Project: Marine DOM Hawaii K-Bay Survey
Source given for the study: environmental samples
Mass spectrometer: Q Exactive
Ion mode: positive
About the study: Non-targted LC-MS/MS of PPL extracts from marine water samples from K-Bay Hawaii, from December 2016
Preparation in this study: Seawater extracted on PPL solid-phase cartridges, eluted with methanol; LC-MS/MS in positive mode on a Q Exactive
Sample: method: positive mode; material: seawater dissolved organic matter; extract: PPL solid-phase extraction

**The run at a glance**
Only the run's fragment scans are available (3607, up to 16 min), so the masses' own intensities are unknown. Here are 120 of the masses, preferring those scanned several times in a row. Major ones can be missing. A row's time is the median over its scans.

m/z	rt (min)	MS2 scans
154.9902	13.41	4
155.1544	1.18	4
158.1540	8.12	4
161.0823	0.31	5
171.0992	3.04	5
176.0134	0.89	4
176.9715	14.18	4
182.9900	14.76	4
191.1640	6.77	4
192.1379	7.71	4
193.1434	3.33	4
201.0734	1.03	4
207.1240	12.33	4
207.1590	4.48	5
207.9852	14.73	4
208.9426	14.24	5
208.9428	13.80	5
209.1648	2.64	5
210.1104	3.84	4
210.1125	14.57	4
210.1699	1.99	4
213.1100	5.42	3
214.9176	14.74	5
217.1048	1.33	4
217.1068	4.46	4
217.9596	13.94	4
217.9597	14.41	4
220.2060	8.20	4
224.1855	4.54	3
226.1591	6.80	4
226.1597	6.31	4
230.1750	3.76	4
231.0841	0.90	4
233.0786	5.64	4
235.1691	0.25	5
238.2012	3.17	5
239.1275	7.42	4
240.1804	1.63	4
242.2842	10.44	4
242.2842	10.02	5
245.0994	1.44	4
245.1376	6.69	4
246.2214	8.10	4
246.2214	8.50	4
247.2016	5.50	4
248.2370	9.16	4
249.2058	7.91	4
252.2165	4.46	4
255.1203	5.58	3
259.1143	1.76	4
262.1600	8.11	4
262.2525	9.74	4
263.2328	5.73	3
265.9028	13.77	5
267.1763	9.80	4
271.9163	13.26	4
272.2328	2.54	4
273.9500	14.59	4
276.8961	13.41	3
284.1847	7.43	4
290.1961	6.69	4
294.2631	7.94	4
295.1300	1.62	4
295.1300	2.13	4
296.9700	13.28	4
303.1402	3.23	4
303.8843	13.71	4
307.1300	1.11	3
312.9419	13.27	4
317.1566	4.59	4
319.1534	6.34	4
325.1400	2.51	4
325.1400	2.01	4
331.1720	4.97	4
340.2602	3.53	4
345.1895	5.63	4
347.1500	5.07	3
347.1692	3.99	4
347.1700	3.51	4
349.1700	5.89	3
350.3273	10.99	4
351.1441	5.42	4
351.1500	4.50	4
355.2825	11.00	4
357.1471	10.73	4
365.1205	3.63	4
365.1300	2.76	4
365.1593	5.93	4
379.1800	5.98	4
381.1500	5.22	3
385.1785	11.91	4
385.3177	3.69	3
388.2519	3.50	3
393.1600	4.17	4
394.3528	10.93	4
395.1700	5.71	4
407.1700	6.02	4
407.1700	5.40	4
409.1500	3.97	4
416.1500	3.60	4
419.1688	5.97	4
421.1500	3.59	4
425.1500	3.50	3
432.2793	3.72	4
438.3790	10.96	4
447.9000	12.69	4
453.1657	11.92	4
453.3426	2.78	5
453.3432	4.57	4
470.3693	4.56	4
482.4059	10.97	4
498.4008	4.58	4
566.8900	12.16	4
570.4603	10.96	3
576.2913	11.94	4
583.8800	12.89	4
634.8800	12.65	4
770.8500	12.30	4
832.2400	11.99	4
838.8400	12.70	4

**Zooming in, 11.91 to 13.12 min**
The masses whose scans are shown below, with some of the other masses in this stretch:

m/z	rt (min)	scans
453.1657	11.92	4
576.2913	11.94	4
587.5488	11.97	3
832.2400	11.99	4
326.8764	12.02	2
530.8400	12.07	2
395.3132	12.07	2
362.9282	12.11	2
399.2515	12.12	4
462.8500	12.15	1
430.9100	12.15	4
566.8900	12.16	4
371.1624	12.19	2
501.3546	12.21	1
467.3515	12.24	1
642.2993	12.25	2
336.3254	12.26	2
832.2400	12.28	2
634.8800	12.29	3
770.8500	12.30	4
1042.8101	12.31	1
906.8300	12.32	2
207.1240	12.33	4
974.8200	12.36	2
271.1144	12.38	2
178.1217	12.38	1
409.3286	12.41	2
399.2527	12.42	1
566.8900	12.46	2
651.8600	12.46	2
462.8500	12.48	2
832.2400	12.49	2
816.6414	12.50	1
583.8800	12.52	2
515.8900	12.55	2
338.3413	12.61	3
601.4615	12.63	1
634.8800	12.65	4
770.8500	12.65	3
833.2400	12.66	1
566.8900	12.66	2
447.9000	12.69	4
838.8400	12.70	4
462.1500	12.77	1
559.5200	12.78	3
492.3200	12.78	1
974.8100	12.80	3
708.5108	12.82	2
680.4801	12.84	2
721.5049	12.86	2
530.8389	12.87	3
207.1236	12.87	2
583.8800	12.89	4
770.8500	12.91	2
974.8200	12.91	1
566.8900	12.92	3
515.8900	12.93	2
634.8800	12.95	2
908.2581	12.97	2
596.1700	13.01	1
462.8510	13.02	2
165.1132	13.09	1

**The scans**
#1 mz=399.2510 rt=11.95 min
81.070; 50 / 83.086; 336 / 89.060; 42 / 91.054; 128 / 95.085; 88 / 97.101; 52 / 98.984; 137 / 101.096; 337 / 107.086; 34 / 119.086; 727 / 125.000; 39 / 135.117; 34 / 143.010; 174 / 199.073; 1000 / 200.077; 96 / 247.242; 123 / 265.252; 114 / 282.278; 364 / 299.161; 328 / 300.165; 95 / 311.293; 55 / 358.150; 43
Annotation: [M+H]+ of C18H39O7P; a weak lead is Tri(butoxyethyl)phosphate, CCCCOCCOP(=O)(OCCOCCCC)OCCOCCCC or something close to it.
Annotated peaks: m/z 81.070 C6H9+; m/z 83.086 C6H11+; m/z 89.060 C4H9O2+; m/z 91.054 C7H7+; m/z 95.085 C7H11+; m/z 97.101 C7H13+; m/z 98.984 H4O4P+; m/z 101.096 C6H13O+; m/z 119.086 C9H11+; m/z 143.010 C2H8O5P+; m/z 199.073 C6H16O5P+; m/z 299.161 C12H28O6P+ (C6H12O lost)
Structure candidates for C18H39O7P [M+H]+, most likely first: Tri(butoxyethyl)phosphate, CCCCOCCOP(=O)(OCCOCCCC)OCCOCCCC 0.10; something else 0.90

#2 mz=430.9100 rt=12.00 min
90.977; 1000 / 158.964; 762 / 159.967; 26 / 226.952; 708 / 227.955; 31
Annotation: Likely salt cluster ion.

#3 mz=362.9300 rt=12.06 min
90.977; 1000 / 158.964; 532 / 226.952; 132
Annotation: Likely salt cluster ion.

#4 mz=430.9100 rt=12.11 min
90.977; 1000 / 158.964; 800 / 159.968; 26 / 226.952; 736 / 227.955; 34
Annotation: Likely salt cluster ion.

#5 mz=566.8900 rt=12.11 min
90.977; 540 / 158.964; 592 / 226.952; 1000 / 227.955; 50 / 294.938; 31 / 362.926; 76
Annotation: Likely salt cluster ion.

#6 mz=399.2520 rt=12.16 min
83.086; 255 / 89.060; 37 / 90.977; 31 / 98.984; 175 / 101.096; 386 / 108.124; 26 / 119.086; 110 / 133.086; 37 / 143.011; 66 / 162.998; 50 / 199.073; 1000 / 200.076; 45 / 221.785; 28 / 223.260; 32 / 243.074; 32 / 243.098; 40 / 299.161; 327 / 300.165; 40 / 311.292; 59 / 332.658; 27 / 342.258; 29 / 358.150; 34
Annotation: Tentative: Tri(butoxyethyl)phosphate (C18H39O7P, [M+H]+), C(CCC)OCCOP(=O)(OCCOCCCC)OCCOCCCC, or a close isomer.
Annotated peaks: m/z 83.086 C6H11+; m/z 98.984 H4O4P+; m/z 101.096 C6H13O+; m/z 143.011 C2H8O5P+; m/z 199.073 C6H16O5P+; m/z 243.098 C8H20O6P+ (C10H20O lost); m/z 299.161 C12H28O6P+ (C6H12O lost)

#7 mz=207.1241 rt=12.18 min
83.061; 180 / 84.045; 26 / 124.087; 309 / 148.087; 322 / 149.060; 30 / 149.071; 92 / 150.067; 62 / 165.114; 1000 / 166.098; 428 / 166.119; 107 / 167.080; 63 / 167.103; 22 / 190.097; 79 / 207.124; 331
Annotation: Ion formula C10H15N4O+; adduct and structure open.
Annotated peaks: m/z 83.061 C4H7N2+ (C6H8N2O lost); m/z 124.087 C6H10N3+ (C4H5NO lost); m/z 148.087 C8H10N3+ (C2H5NO lost); m/z 149.071 C8H9N2O+ (C2H6N2 lost); m/z 150.067 C7H8N3O+ (C3H7N lost); m/z 165.114 C8H13N4+ (C2H2O lost); m/z 166.098 C8H12N3O+ (C2H3N lost); m/z 190.097 C10H12N3O+ (NH3 lost); m/z 207.124 C10H15N4O+ (precursor)

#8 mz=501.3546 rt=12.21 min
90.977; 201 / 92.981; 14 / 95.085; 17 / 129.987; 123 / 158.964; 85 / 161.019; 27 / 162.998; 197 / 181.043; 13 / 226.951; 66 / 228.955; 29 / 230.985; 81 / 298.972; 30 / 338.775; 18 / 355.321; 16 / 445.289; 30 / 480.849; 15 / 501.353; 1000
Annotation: Tentative composition C29H50NaO5+. This ion alone may not settle the call.

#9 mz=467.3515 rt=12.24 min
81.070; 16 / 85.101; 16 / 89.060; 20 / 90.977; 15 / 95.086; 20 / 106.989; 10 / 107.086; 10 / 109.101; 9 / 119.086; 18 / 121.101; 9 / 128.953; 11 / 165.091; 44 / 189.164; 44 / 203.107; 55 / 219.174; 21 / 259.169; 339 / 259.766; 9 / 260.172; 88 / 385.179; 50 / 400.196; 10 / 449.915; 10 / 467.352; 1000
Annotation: Small ions: 119.086 C9H11+, 95.086 C7H11+, 89.060 C4H9O2+. Candidate ion formulas, none certain: C31H47O3+, score 0.35. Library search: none.

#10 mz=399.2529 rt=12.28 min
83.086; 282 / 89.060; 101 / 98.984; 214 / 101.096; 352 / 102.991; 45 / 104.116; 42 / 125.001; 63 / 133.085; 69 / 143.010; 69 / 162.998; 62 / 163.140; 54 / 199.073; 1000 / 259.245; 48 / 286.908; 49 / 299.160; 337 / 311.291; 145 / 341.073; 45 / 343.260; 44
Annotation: C18H39O7P, seen as [M+H]+; assigned to Tri(butoxyethyl)phosphate, CCCCOCCOP(=O)(OCCOCCCC)OCCOCCCC.
Annotated peaks: m/z 83.086 C6H11+; m/z 89.060 C4H9O2+; m/z 98.984 H4O4P+; m/z 101.096 C6H13O+; m/z 125.001 C2H6O4P+; m/z 133.085 C6H13O3+; m/z 143.010 C2H8O5P+; m/z 199.073 C6H16O5P+
Structure candidates for C18H39O7P [M+H]+, most likely first: Tri(butoxyethyl)phosphate, CCCCOCCOP(=O)(OCCOCCCC)OCCOCCCC 0.92; something else 0.08

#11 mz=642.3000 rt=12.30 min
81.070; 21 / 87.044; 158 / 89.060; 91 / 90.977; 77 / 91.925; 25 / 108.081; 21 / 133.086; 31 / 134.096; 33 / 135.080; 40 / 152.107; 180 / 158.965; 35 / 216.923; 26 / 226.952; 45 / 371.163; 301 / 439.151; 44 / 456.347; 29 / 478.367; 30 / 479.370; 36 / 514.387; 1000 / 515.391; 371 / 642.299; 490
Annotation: Small ions: 89.060 C4H9O2+, 87.044 C4H7O2+. No confident formula. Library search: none.

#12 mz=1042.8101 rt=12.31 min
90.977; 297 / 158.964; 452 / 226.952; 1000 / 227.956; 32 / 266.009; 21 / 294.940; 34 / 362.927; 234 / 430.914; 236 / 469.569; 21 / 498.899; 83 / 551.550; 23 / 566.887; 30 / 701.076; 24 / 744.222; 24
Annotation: Reads as salt cluster ion (C15H11O26F6Na14+).

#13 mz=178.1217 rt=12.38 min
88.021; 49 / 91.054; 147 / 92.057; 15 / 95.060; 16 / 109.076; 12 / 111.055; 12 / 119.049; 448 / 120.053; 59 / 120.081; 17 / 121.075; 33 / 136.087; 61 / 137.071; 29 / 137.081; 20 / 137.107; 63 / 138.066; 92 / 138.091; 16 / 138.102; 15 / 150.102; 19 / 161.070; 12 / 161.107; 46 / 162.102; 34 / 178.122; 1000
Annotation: Ion formula C11H16NO+; adduct and structure open.
Annotated peaks: m/z 91.054 C7H7+ (C4H9NO lost); m/z 119.049 C8H7O+ (C3H9N lost); m/z 178.122 C11H16NO+ (precursor)

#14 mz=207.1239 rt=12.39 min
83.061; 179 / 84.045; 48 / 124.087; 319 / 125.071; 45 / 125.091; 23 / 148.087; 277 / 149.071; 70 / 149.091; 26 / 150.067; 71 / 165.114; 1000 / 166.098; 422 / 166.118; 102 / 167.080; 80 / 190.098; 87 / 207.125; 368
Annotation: Ion formula C10H15N4O+; adduct and structure open.
Annotated peaks: m/z 83.061 C4H7N2+ (C6H8N2O lost); m/z 84.045 C4H6NO+ (C6H9N3 lost); m/z 124.087 C6H10N3+ (C4H5NO lost); m/z 125.071 C6H9N2O+ (C4H6N2 lost); m/z 148.087 C8H10N3+ (C2H5NO lost); m/z 149.071 C8H9N2O+ (C2H6N2 lost); m/z 150.067 C7H8N3O+ (C3H7N lost); m/z 165.114 C8H13N4+ (C2H2O lost); m/z 166.098 C8H12N3O+ (C2H3N lost); m/z 190.098 C10H12N3O+ (NH3 lost); m/z 207.125 C10H15N4O+ (precursor)

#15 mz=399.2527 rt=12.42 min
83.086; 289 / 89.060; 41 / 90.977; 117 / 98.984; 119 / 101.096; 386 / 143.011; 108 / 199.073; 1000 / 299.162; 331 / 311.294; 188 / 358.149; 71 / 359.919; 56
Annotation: Formula C18H39O7P, ion [M+H]+. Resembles Tri(butoxyethyl)phosphate (CCCCOCCOP(=O)(OCCOCCCC)OCCOCCCC) but not peak for peak; possibly an isomer.
Annotated peaks: m/z 83.086 C6H11+; m/z 98.984 H4O4P+; m/z 101.096 C6H13O+; m/z 143.011 C2H8O5P+; m/z 199.073 C6H16O5P+; m/z 299.162 C12H28O6P+ (C6H12O lost)

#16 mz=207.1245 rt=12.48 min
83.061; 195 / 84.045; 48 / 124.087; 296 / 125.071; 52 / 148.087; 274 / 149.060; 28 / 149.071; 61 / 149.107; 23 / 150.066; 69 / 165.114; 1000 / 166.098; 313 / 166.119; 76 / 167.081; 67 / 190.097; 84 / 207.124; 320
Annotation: Ion formula C10H15N4O+; adduct and structure open.
Annotated peaks: m/z 83.061 C4H7N2+ (C6H8N2O lost); m/z 84.045 C4H6NO+ (C6H9N3 lost); m/z 124.087 C6H10N3+ (C4H5NO lost); m/z 125.071 C6H9N2O+ (C4H6N2 lost); m/z 148.087 C8H10N3+ (C2H5NO lost); m/z 149.071 C8H9N2O+ (C2H6N2 lost); m/z 150.066 C7H8N3O+ (C3H7N lost); m/z 165.114 C8H13N4+ (C2H2O lost); m/z 166.098 C8H12N3O+ (C2H3N lost); m/z 190.097 C10H12N3O+ (NH3 lost); m/z 207.124 C10H15N4O+ (precursor)

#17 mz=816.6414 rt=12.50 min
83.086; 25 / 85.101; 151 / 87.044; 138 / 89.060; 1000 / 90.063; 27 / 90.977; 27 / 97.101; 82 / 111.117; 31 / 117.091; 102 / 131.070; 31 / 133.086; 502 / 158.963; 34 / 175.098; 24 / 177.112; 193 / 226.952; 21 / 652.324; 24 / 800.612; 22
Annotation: Ion C42H90NO13+, likely [M+NH4]+ of C42H86O13; structure open.
Annotated peaks: m/z 85.101 C6H13+; m/z 87.044 C4H7O2+; m/z 89.060 C4H9O2+; m/z 97.101 C7H13+; m/z 117.091 C6H13O2+; m/z 133.086 C6H13O3+; m/z 177.112 C8H17O4+

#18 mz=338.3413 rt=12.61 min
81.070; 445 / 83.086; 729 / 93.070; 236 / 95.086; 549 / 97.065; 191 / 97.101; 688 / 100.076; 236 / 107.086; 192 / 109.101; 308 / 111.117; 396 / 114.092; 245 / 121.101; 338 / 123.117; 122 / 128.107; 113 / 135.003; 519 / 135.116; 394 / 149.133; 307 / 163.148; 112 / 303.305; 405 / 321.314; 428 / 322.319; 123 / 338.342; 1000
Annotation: Ion C22H44NO+, likely [M+H]+ of C22H43NO; structure open.
Annotated peaks: m/z 81.070 C6H9+; m/z 83.086 C6H11+; m/z 93.070 C7H9+; m/z 95.086 C7H11+; m/z 97.065 C6H9O+; m/z 97.101 C7H13+; m/z 100.076 C5H10NO+; m/z 107.086 C8H11+; m/z 109.101 C8H13+; m/z 111.117 C8H15+; m/z 114.092 C6H12NO+; m/z 121.101 C9H13+; m/z 123.117 C9H15+; m/z 128.107 C7H14NO+; m/z 135.116 C10H15+; m/z 149.133 C11H17+; m/z 163.148 C12H19+; m/z 303.305 C22H39+ (H2O + NH3 lost); m/z 321.314 C22H41O+ (NH3 lost); m/z 338.342 C22H44NO+ (precursor)

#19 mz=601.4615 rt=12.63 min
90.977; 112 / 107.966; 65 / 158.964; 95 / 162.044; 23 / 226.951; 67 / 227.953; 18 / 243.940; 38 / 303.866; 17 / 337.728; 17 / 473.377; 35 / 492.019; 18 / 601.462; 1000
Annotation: Tentative composition C32H66NaO8+. This ion alone may not settle the call.

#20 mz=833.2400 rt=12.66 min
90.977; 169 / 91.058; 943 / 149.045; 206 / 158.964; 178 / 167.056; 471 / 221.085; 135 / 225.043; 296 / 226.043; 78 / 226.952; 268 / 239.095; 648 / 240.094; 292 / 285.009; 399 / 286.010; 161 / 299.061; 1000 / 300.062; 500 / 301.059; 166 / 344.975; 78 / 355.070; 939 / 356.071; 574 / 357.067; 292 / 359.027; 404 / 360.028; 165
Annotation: Likely siloxane background ion.

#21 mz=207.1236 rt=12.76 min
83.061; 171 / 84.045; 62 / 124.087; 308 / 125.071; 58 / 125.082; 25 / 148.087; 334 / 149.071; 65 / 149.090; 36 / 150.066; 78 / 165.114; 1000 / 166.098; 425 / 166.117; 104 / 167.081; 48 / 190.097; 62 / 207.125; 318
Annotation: Ion formula C10H15N4O+; adduct and structure open.
Annotated peaks: m/z 83.061 C4H7N2+ (C6H8N2O lost); m/z 84.045 C4H6NO+ (C6H9N3 lost); m/z 124.087 C6H10N3+ (C4H5NO lost); m/z 125.071 C6H9N2O+ (C4H6N2 lost); m/z 148.087 C8H10N3+ (C2H5NO lost); m/z 149.071 C8H9N2O+ (C2H6N2 lost); m/z 150.066 C7H8N3O+ (C3H7N lost); m/z 165.114 C8H13N4+ (C2H2O lost); m/z 166.098 C8H12N3O+ (C2H3N lost); m/z 190.097 C10H12N3O+ (NH3 lost); m/z 207.125 C10H15N4O+ (precursor)

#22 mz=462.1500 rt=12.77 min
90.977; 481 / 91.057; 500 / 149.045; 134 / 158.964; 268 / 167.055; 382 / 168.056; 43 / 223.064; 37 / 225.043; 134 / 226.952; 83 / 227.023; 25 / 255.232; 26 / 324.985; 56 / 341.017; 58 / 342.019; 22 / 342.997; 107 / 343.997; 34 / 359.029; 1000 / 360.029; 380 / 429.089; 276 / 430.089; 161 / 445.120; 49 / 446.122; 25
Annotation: Likely siloxane background ion.

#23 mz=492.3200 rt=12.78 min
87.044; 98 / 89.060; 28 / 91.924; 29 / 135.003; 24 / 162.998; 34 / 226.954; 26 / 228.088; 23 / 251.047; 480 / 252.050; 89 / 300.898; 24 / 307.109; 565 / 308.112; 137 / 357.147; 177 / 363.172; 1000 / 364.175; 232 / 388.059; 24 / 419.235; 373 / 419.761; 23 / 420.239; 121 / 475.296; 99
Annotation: [M+NH4]+ of C28H43O4P; best candidate, uncertain: bis(2,4-ditert-butylphenyl) hydrogen phosphate, CC(C)(C)c1ccc(OP(=O)(O)Oc2ccc(C(C)(C)C)cc2C(C)(C)C)c(C(C)(C)C)c1.
Annotated peaks: m/z 251.047 C12H12O4P+; m/z 307.109 C16H20O4P+ (C12H27N lost); m/z 363.172 C20H28O4P+ (C8H19N lost); m/z 419.235 C24H36O4P+ (C4H11N lost); m/z 475.296 C28H44O4P+ (NH3 lost)
Structure candidates for C28H43O4P [M+NH4]+, most likely first: bis(2,4-ditert-butylphenyl) hydrogen phosphate, CC(C)(C)c1ccc(OP(=O)(O)Oc2ccc(C(C)(C)C)cc2C(C)(C)C)c(C(C)(C)C)c1 0.63; bis(2,6-ditert-butylphenyl) hydrogen phosphate, CC(C)(C)c1cccc(C(C)(C)C)c1OP(=O)(O)Oc1c(C(C)(C)C)cccc1C(C)(C)C 0.04; bis(3,5-ditert-butylphenyl) hydrogen phosphate, CC(C)(C)c1cc(OP(=O)(O)Oc2cc(C(C)(C)C)cc(C(C)(C)C)c2)cc(C(C)(C)C)c1 0.03; something else 0.30

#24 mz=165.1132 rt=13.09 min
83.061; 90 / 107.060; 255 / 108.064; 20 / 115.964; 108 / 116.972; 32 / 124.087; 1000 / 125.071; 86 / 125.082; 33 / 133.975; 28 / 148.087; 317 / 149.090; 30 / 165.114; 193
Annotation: Ion formula C8H13N4+; adduct and structure open.
Annotated peaks: m/z 83.061 C4H7N2+ (C4H6N2 lost); m/z 107.060 C6H7N2+ (C2H6N2 lost); m/z 124.087 C6H10N3+ (C2H3N lost); m/z 148.087 C8H10N3+ (NH3 lost); m/z 165.114 C8H13N4+ (precursor)

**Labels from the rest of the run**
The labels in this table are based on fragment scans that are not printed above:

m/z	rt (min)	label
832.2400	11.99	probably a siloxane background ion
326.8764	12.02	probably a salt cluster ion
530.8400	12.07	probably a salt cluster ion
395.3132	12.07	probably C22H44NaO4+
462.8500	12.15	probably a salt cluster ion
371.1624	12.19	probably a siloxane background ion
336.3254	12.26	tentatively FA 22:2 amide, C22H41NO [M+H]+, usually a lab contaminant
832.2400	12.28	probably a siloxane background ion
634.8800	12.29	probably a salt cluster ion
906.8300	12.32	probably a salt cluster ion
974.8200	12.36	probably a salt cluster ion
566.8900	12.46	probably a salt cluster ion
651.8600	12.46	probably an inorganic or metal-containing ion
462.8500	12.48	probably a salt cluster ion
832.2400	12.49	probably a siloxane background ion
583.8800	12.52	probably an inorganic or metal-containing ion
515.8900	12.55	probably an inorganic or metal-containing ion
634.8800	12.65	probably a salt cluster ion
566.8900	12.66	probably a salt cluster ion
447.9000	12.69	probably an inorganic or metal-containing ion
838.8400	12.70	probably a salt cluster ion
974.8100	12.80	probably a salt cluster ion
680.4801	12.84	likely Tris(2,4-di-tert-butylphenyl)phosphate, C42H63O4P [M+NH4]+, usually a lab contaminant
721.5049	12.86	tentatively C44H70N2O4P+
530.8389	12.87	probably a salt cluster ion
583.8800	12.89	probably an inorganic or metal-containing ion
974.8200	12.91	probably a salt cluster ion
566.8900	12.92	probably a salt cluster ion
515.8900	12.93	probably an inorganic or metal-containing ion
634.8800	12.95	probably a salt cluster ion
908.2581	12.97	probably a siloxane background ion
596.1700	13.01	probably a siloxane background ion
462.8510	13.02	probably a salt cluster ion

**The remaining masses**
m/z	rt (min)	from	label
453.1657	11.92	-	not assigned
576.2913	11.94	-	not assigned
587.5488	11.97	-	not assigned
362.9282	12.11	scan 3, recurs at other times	probably a salt cluster ion (perhaps background, or a peak's tail)
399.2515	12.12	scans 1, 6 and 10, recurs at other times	Tri(butoxyethyl)phosphate, C18H39O7P [M+H]+, usually a lab contaminant (perhaps background, or a peak's tail)
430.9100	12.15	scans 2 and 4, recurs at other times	probably a salt cluster ion (perhaps background, or a peak's tail)
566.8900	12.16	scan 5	probably a salt cluster ion
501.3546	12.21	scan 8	tentatively C29H50NaO5+
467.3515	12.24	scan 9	not assigned
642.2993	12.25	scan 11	not assigned
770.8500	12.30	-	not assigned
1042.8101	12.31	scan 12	probably a salt cluster ion
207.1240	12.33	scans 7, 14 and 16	C10H15N4O+
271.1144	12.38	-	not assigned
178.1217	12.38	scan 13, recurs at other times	C11H16NO+ (perhaps background, or a peak's tail)
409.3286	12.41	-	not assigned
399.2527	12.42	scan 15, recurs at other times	tentatively Tri(butoxyethyl)phosphate or an isomer, C18H39O7P [M+H]+, usually a lab contaminant (perhaps background, or a peak's tail)
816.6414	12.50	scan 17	probably C42H86O13 [M+NH4]+
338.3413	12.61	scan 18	probably C22H43NO [M+H]+
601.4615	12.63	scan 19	tentatively C32H66NaO8+
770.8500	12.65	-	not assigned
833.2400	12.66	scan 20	probably a siloxane background ion
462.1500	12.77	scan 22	probably a siloxane background ion
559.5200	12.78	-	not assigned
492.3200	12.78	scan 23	tentatively bis(2,4-ditert-butylphenyl) hydrogen phosphate, C28H43O4P [M+NH4]+, usually a lab contaminant
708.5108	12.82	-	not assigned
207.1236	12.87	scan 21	C10H15N4O+
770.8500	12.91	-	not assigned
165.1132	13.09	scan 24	C8H13N4+